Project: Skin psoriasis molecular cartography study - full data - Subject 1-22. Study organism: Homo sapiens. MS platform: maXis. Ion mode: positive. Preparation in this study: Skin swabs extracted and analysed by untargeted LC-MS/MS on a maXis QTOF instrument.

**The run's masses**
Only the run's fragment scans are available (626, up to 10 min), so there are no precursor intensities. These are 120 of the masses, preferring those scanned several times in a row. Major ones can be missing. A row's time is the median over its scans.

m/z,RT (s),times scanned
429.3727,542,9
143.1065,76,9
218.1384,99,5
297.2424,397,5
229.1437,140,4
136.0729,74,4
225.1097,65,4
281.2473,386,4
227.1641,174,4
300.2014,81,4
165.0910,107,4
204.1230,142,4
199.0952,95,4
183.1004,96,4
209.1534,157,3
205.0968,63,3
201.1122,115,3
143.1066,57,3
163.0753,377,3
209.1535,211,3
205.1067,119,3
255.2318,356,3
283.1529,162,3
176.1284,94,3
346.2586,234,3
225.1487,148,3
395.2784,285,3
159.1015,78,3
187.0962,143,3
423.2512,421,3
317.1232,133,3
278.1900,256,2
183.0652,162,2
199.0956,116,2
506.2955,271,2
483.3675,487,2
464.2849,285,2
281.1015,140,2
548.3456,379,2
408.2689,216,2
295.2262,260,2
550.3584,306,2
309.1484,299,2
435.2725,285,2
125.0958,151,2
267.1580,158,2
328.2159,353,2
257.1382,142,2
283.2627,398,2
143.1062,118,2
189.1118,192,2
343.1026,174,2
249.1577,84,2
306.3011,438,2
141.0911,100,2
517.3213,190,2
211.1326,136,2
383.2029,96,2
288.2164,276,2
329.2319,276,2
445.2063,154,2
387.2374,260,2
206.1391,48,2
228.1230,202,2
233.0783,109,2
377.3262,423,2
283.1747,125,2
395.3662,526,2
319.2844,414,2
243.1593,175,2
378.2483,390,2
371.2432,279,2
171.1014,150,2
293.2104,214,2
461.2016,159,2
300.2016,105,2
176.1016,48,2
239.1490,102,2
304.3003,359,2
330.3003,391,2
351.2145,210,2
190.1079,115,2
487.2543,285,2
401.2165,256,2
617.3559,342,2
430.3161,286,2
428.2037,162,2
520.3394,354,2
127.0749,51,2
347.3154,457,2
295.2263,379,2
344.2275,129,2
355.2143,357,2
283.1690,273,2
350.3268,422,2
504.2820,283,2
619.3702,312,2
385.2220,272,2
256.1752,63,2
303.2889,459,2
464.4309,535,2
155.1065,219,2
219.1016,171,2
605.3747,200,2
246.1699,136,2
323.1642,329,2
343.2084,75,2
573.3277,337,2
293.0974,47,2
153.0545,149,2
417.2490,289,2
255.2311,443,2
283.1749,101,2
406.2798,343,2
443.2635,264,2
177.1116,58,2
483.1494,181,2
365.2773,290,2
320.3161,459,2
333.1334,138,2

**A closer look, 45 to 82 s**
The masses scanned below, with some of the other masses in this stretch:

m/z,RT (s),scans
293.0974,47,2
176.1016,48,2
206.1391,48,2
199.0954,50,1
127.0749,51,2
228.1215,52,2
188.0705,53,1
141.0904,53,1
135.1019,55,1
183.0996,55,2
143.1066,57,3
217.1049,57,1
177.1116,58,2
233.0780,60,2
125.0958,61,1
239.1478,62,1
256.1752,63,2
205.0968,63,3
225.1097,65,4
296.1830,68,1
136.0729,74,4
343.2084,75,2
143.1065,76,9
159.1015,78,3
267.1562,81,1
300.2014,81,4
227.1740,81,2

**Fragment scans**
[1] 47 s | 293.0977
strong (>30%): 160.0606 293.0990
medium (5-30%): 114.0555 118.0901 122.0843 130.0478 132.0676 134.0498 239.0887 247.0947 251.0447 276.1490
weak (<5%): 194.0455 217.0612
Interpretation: [M+H]+ of C10H16N2O8; best candidate, uncertain: EDTA, O=C(O)CN(CCN(CC(=O)O)CC(=O)O)CC(=O)O. (p = 0.61). Likely class: Carboxylic acids and derivatives.
Peaks:
- 114.0555 C5H8NO2+
- 132.0676 C8H8N2+•
- 160.0606 C6H10NO4+
- 194.0455 C9H8NO4+
- 239.0887 C7H15N2O7+ (loss of C3H2O)
- 293.0990 C10H17N2O8+ (precursor)
Chance of each structure for C10H16N2O8 [M+H]+:
- 0.61 EDTA, O=C(O)CN(CCN(CC(=O)O)CC(=O)O)CC(=O)O
- 0.10 EDDS, O=C(O)CC(NCCNC(CC(=O)O)C(=O)O)C(=O)O
- 0.29 not listed

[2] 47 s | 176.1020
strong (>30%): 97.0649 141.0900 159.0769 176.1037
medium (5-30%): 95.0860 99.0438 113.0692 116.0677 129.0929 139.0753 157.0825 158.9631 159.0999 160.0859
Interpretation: Likely formula C6H13N3O3 ([M+H]+, ion C6H14N3O3+). A better scan would help confirm this. (p = 0.92).
Peaks:
- 99.0438 C5H7O2+ (loss of CH7N3O)
- 159.0769 C6H11N2O3+ (loss of NH3)
- 176.1037 C6H14N3O3+ (precursor)
Chance of each structure for C6H13N3O3 [M+H]+:
- 0.32 Citrulline, NC(=O)NCCCC(N)C(=O)O
- 0.11 2-[2-(carbamoylamino)ethylamino]propanoic acid, CC(NCCNC(N)=O)C(=O)O
- 0.03 2,5-diamino-2-carbamoylpentanoic acid, NCCCC(N)(C(N)=O)C(=O)O
- 0.54 not listed

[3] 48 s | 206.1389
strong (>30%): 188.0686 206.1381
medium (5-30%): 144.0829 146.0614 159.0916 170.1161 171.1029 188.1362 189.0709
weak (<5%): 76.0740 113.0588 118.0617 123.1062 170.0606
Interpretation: Ion formula C9H20NO4+; adduct and structure open. A better scan would help confirm this.

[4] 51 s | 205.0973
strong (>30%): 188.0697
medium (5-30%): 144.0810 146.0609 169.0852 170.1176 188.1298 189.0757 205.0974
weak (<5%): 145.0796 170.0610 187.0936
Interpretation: [M+H]+ of C11H12N2O2, probably Tryptophan, NC(Cc1c[nH]c2ccccc12)C(=O)O. (p = 0.79). Likely class: Indoles and derivatives. A better scan would help confirm this.
Peaks:
- 144.0810 C10H10N+ (loss of CH3NO2)
- 146.0609 C9H8NO+ (loss of C2H5NO)
- 170.0610 C11H8NO+ (loss of H2O + NH3)
- 188.0697 C11H10NO2+ (loss of NH3)
- 205.0974 C11H13N2O2+ (precursor)
Chance of each structure for C11H12N2O2 [M+H]+:
- 0.79 Tryptophan, NC(Cc1c[nH]c2ccccc12)C(=O)O
- 0.21 not listed

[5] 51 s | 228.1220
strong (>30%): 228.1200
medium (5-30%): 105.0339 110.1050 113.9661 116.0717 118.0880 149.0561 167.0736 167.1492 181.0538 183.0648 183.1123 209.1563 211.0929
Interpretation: Precursor loses C2H7N to 183.0648. Small ions: 116.0717 C5H10NO2+.

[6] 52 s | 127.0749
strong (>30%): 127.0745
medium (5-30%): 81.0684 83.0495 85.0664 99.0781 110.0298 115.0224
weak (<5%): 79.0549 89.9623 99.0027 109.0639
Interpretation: Likely formula C7H10O2 ([M+H]+, ion C7H11O2+).

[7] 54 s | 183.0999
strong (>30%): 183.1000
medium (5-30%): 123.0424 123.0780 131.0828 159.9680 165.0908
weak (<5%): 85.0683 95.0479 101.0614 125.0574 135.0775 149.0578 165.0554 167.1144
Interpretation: Ion formula C10H15O3+; adduct and structure open. A better scan would help confirm this.

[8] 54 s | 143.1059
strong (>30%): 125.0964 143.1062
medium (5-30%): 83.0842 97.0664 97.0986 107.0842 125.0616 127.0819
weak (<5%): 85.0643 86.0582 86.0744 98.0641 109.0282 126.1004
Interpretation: Likely formula C8H14O2 ([M+H]+, ion C8H15O2+). A better scan would help confirm this. (p = 0.92).
Peaks:
- 85.0643 C5H9O+ (loss of C3H6O)
- 107.0842 C8H11+ (loss of 2 H2O)
- 125.0964 C8H13O+ (loss of H2O)
- 143.1062 C8H15O2+ (precursor)
Chance of each structure for C8H14O2 [M+H]+:
- 0.09 gamma-Octanolactone, CCCCC1CCC(=O)O1
- 0.04 3,6-Octanedione, CCC(=O)CCC(=O)CC
- 0.03 6-methylheptane-2,5-dione, CC(=O)CCC(=O)C(C)C
- 0.03 3-methylheptane-2,6-dione, CC(=O)CCC(C)C(C)=O
- 0.03 2,5-Octanedione, CCCC(=O)CCC(C)=O
- 0.78 not listed

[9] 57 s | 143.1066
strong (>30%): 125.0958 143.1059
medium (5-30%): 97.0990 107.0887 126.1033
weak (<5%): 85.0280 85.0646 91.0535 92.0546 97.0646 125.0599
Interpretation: Likely formula C8H14O2 ([M+H]+, ion C8H15O2+). (p = 0.97).
Peaks:
- 85.0646 C5H9O+ (loss of C3H6O)
- 97.0646 C6H9O+ (loss of C2H6O)
- 125.0958 C8H13O+ (loss of H2O)
- 143.1059 C8H15O2+ (precursor)
Chance of each structure for C8H14O2 [M+H]+:
- 0.10 gamma-Octanolactone, CCCCC1CCC(=O)O1
- 0.04 3,6-Octanedione, CCC(=O)CCC(=O)CC
- 0.04 6-methylheptane-2,5-dione, CC(=O)CCC(=O)C(C)C
- 0.03 3-methylheptane-2,6-dione, CC(=O)CCC(C)C(C)=O
- 0.03 2,5-Octanedione, CCCC(=O)CCC(C)=O
- 0.76 not listed

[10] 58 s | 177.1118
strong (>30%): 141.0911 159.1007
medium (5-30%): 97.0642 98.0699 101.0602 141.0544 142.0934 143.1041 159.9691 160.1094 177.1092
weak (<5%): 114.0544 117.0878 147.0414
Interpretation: Likely formula C8H16O4 ([M+H]+, ion C8H17O4+). A better scan would help confirm this. (p = 0.90).
Peaks:
- 97.0642 C6H9O+
- 101.0602 C5H9O2+ (loss of C3H8O2)
- 141.0911 C8H13O2+ (loss of 2 H2O)
- 159.1007 C8H15O3+ (loss of H2O)

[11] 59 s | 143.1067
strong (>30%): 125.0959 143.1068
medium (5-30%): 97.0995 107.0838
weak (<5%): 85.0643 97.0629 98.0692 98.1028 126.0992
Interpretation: Likely formula C8H14O2 ([M+H]+, ion C8H15O2+). A better scan would help confirm this. (p = 0.74).
Peaks:
- 85.0643 C5H9O+ (loss of C3H6O)
- 125.0959 C8H13O+ (loss of H2O)
- 143.1068 C8H15O2+ (precursor)

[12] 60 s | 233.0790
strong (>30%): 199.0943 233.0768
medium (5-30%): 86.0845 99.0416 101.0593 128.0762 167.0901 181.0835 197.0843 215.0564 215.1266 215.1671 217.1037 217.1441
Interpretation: Tentative composition C11H14NaO4+. Another ion of the same compound would help confirm this.

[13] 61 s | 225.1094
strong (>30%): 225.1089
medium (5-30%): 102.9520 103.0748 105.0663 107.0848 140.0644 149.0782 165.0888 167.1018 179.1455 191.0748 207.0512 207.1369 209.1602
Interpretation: Tentative composition C10H18NaO4+. A better scan would help confirm this.

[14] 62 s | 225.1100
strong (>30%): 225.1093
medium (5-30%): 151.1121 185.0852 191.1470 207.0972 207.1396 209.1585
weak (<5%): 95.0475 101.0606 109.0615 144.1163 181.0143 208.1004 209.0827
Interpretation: Tentative composition C10H18NaO4+. A better scan would help confirm this.

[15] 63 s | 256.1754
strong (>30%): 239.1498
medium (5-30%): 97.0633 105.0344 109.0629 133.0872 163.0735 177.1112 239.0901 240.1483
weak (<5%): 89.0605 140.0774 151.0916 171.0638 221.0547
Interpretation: Precursor loses NH3 to 239.1498.

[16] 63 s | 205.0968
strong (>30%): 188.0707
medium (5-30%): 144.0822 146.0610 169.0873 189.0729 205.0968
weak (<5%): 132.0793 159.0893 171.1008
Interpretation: [M+H]+ of C11H12N2O2, probably Tryptophan, NC(Cc1c[nH]c2ccccc12)C(=O)O. (p = 0.72). Likely class: Indoles and derivatives. A better scan would help confirm this.
Peaks:
- 146.0610 C9H8NO+ (loss of C2H5NO)
- 188.0707 C11H10NO2+ (loss of NH3)
- 205.0968 C11H13N2O2+ (precursor)
Chance of each structure for C11H12N2O2 [M+H]+:
- 0.72 Tryptophan, NC(Cc1c[nH]c2ccccc12)C(=O)O
- 0.28 not listed

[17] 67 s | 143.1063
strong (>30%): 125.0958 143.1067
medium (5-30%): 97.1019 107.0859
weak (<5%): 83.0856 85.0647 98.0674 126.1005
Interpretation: Likely formula C8H14O2 ([M+H]+, ion C8H15O2+). (p = 0.97). Likely class: Lactones.
Peaks:
- 83.0856 C6H11+ (loss of C2H4O2)
- 85.0647 C5H9O+ (loss of C3H6O)
- 97.1019 C7H13+ (loss of CH2O2)
- 107.0859 C8H11+ (loss of 2 H2O)
- 125.0958 C8H13O+ (loss of H2O)
- 143.1067 C8H15O2+ (precursor)
Chance of each structure for C8H14O2 [M+H]+:
- 0.24 CCCC1CCCC(=O)O1
- 0.12 gamma-Octanolactone, CCCCC1CCC(=O)O1
- 0.64 not listed

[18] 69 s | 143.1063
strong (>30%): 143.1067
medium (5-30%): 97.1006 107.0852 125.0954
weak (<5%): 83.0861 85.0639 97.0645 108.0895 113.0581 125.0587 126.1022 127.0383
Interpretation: Likely formula C8H14O2 ([M+H]+, ion C8H15O2+). (p = 0.97).
Peaks:
- 83.0861 C6H11+ (loss of C2H4O2)
- 85.0639 C5H9O+ (loss of C3H6O)
- 97.1006 C7H13+ (loss of CH2O2)
- 107.0852 C8H11+ (loss of 2 H2O)
- 125.0954 C8H13O+ (loss of H2O)
- 143.1067 C8H15O2+ (precursor)
Chance of each structure for C8H14O2 [M+H]+:
- 0.10 gamma-Octanolactone, CCCCC1CCC(=O)O1
- 0.04 3,6-Octanedione, CCC(=O)CCC(=O)CC
- 0.04 6-methylheptane-2,5-dione, CC(=O)CCC(=O)C(C)C
- 0.03 3-methylheptane-2,6-dione, CC(=O)CCC(C)C(C)=O
- 0.03 2,5-Octanedione, CCCC(=O)CCC(C)=O
- 0.76 not listed

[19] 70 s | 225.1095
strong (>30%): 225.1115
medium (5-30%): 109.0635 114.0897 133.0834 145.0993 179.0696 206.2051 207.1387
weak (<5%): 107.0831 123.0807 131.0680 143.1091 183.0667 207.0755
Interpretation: Tentative composition C10H18NaO4+. A better scan would help confirm this.

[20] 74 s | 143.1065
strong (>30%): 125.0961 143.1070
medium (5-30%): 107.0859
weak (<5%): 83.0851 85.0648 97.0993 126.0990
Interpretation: Likely formula C8H14O2 ([M+H]+, ion C8H15O2+). (p = 0.96). Likely class: Lactones.
Peaks:
- 85.0648 C5H9O+ (loss of C3H6O)
- 107.0859 C8H11+ (loss of 2 H2O)
- 125.0961 C8H13O+ (loss of H2O)
- 143.1070 C8H15O2+ (precursor)
Chance of each structure for C8H14O2 [M+H]+:
- 0.24 CCCC1CCCC(=O)O1
- 0.12 gamma-Octanolactone, CCCCC1CCC(=O)O1
- 0.64 not listed

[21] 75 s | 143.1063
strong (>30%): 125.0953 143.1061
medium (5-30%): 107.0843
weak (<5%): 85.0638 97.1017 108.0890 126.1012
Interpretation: Likely formula C8H14O2 ([M+H]+, ion C8H15O2+). (p = 0.96). Likely class: Lactones.
Peaks:
- 85.0638 C5H9O+ (loss of C3H6O)
- 97.1017 C7H13+ (loss of CH2O2)
- 107.0843 C8H11+ (loss of 2 H2O)
- 125.0953 C8H13O+ (loss of H2O)
- 143.1061 C8H15O2+ (precursor)
Chance of each structure for C8H14O2 [M+H]+:
- 0.24 CCCC1CCCC(=O)O1
- 0.12 gamma-Octanolactone, CCCCC1CCC(=O)O1
- 0.64 not listed

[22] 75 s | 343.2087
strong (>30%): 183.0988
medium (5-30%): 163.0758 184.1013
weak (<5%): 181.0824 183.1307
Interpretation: Ion formula C16H32NaO6+; adduct and structure open. (p = 0.99).
Peaks:
- 163.0758 C10H11O2+
- 183.0988 C8H16NaO3+

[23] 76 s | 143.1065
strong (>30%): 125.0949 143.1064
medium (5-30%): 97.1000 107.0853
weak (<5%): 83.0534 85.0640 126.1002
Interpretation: Likely formula C8H14O2 ([M+H]+, ion C8H15O2+). (p = 0.95). Likely class: Lactones.
Peaks:
- 85.0640 C5H9O+ (loss of C3H6O)
- 97.1000 C7H13+ (loss of CH2O2)
- 107.0853 C8H11+ (loss of 2 H2O)
- 125.0949 C8H13O+ (loss of H2O)
- 143.1064 C8H15O2+ (precursor)
Chance of each structure for C8H14O2 [M+H]+:
- 0.23 CCCC1CCCC(=O)O1
- 0.12 gamma-Octanolactone, CCCCC1CCC(=O)O1
- 0.65 not listed

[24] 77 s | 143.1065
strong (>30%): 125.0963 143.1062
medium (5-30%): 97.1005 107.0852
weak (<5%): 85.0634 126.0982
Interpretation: Likely formula C8H14O2 ([M+H]+, ion C8H15O2+). (p = 0.98).
Peaks:
- 97.1005 C7H13+ (loss of CH2O2)
- 107.0852 C8H11+ (loss of 2 H2O)
- 125.0963 C8H13O+ (loss of H2O)
- 143.1062 C8H15O2+ (precursor)
Chance of each structure for C8H14O2 [M+H]+:
- 0.10 gamma-Octanolactone, CCCCC1CCC(=O)O1
- 0.04 3,6-Octanedione, CCC(=O)CCC(=O)CC
- 0.04 6-methylheptane-2,5-dione, CC(=O)CCC(=O)C(C)C
- 0.03 3-methylheptane-2,6-dione, CC(=O)CCC(C)C(C)=O
- 0.03 2,5-Octanedione, CCCC(=O)CCC(C)=O
- 0.76 not listed

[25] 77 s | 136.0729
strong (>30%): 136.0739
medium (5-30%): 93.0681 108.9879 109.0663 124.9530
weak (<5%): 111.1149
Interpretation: Tentative composition C6H11NNaO+. Another ion of the same compound would help confirm this.

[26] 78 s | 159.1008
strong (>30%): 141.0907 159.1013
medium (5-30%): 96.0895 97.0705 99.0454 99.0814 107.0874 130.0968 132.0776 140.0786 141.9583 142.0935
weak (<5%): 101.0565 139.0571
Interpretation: Likely formula C8H14O3 ([M+H]+, ion C8H15O3+). (p = 0.80).
Peaks:
- 99.0814 C6H11O+ (loss of C2H4O2)
- 141.0907 C8H13O2+ (loss of H2O)
- 159.1013 C8H15O3+ (precursor)

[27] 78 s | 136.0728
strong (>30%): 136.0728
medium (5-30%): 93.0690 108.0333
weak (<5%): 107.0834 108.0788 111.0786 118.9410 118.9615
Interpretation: Tentative composition C6H11NNaO+. Another ion of the same compound would help confirm this.

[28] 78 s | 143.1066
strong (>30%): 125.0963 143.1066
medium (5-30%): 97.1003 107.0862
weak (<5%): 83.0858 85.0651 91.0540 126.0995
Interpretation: Likely formula C8H14O2 ([M+H]+, ion C8H15O2+). (p = 0.98).
Peaks:
- 85.0651 C5H9O+ (loss of C3H6O)
- 97.1003 C7H13+ (loss of CH2O2)
- 107.0862 C8H11+ (loss of 2 H2O)
- 125.0963 C8H13O+ (loss of H2O)
- 143.1066 C8H15O2+ (precursor)
Chance of each structure for C8H14O2 [M+H]+:
- 0.10 gamma-Octanolactone, CCCCC1CCC(=O)O1
- 0.04 3,6-Octanedione, CCC(=O)CCC(=O)CC
- 0.04 6-methylheptane-2,5-dione, CC(=O)CCC(=O)C(C)C
- 0.03 3-methylheptane-2,6-dione, CC(=O)CCC(C)C(C)=O
- 0.03 2,5-Octanedione, CCCC(=O)CCC(C)=O
- 0.76 not listed

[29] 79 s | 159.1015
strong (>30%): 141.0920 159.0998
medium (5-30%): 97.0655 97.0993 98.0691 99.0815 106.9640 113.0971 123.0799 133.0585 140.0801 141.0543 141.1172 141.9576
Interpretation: Likely formula C8H14O3 ([M+H]+, ion C8H15O3+). A better scan would help confirm this. (p = 0.92).
Peaks:
- 97.0655 C6H9O+ (loss of C2H6O2)
- 99.0815 C6H11O+ (loss of C2H4O2)
- 113.0971 C7H13O+ (loss of CH2O2)
- 123.0799 C8H11O+ (loss of 2 H2O)
- 141.0920 C8H13O2+ (loss of H2O)
- 159.0998 C8H15O3+ (precursor)

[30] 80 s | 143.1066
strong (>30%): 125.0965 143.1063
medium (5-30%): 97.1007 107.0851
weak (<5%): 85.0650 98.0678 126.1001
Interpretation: Likely formula C8H14O2 ([M+H]+, ion C8H15O2+). (p = 0.98).
Peaks:
- 85.0650 C5H9O+ (loss of C3H6O)
- 97.1007 C7H13+ (loss of CH2O2)
- 107.0851 C8H11+ (loss of 2 H2O)
- 125.0965 C8H13O+ (loss of H2O)
- 143.1063 C8H15O2+ (precursor)
Chance of each structure for C8H14O2 [M+H]+:
- 0.10 gamma-Octanolactone, CCCCC1CCC(=O)O1
- 0.04 3,6-Octanedione, CCC(=O)CCC(=O)CC
- 0.04 6-methylheptane-2,5-dione, CC(=O)CCC(=O)C(C)C
- 0.03 3-methylheptane-2,6-dione, CC(=O)CCC(C)C(C)=O
- 0.03 2,5-Octanedione, CCCC(=O)CCC(C)=O
- 0.76 not listed

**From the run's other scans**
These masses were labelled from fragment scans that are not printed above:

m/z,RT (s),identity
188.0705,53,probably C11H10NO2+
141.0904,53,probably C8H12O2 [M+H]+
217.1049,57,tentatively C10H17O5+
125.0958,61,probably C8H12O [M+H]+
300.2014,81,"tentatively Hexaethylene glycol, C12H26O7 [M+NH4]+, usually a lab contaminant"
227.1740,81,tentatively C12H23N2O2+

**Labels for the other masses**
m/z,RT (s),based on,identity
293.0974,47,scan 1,"tentatively EDTA, C10H16N2O8 [M+H]+, usually a lab contaminant"
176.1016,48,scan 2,probably C6H13N3O3 [M+H]+
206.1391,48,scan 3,probably C9H20NO4+
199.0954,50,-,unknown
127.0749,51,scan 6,probably C7H10O2 [M+H]+
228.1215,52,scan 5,unknown
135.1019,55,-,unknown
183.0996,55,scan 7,probably C10H15O3+
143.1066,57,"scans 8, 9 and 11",probably C8H14O2 [M+H]+
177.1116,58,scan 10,probably C8H16O4 [M+H]+
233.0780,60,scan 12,tentatively C11H14NaO4+
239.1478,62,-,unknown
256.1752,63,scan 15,unknown
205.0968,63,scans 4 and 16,"likely Tryptophan, C11H12N2O2 [M+H]+"
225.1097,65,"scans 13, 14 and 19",tentatively C10H18NaO4+
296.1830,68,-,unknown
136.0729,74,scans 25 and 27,tentatively C6H11NNaO+
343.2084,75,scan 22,C16H32NaO6+
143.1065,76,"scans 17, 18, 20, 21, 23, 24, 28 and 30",probably C8H14O2 [M+H]+
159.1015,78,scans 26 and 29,probably C8H14O3 [M+H]+
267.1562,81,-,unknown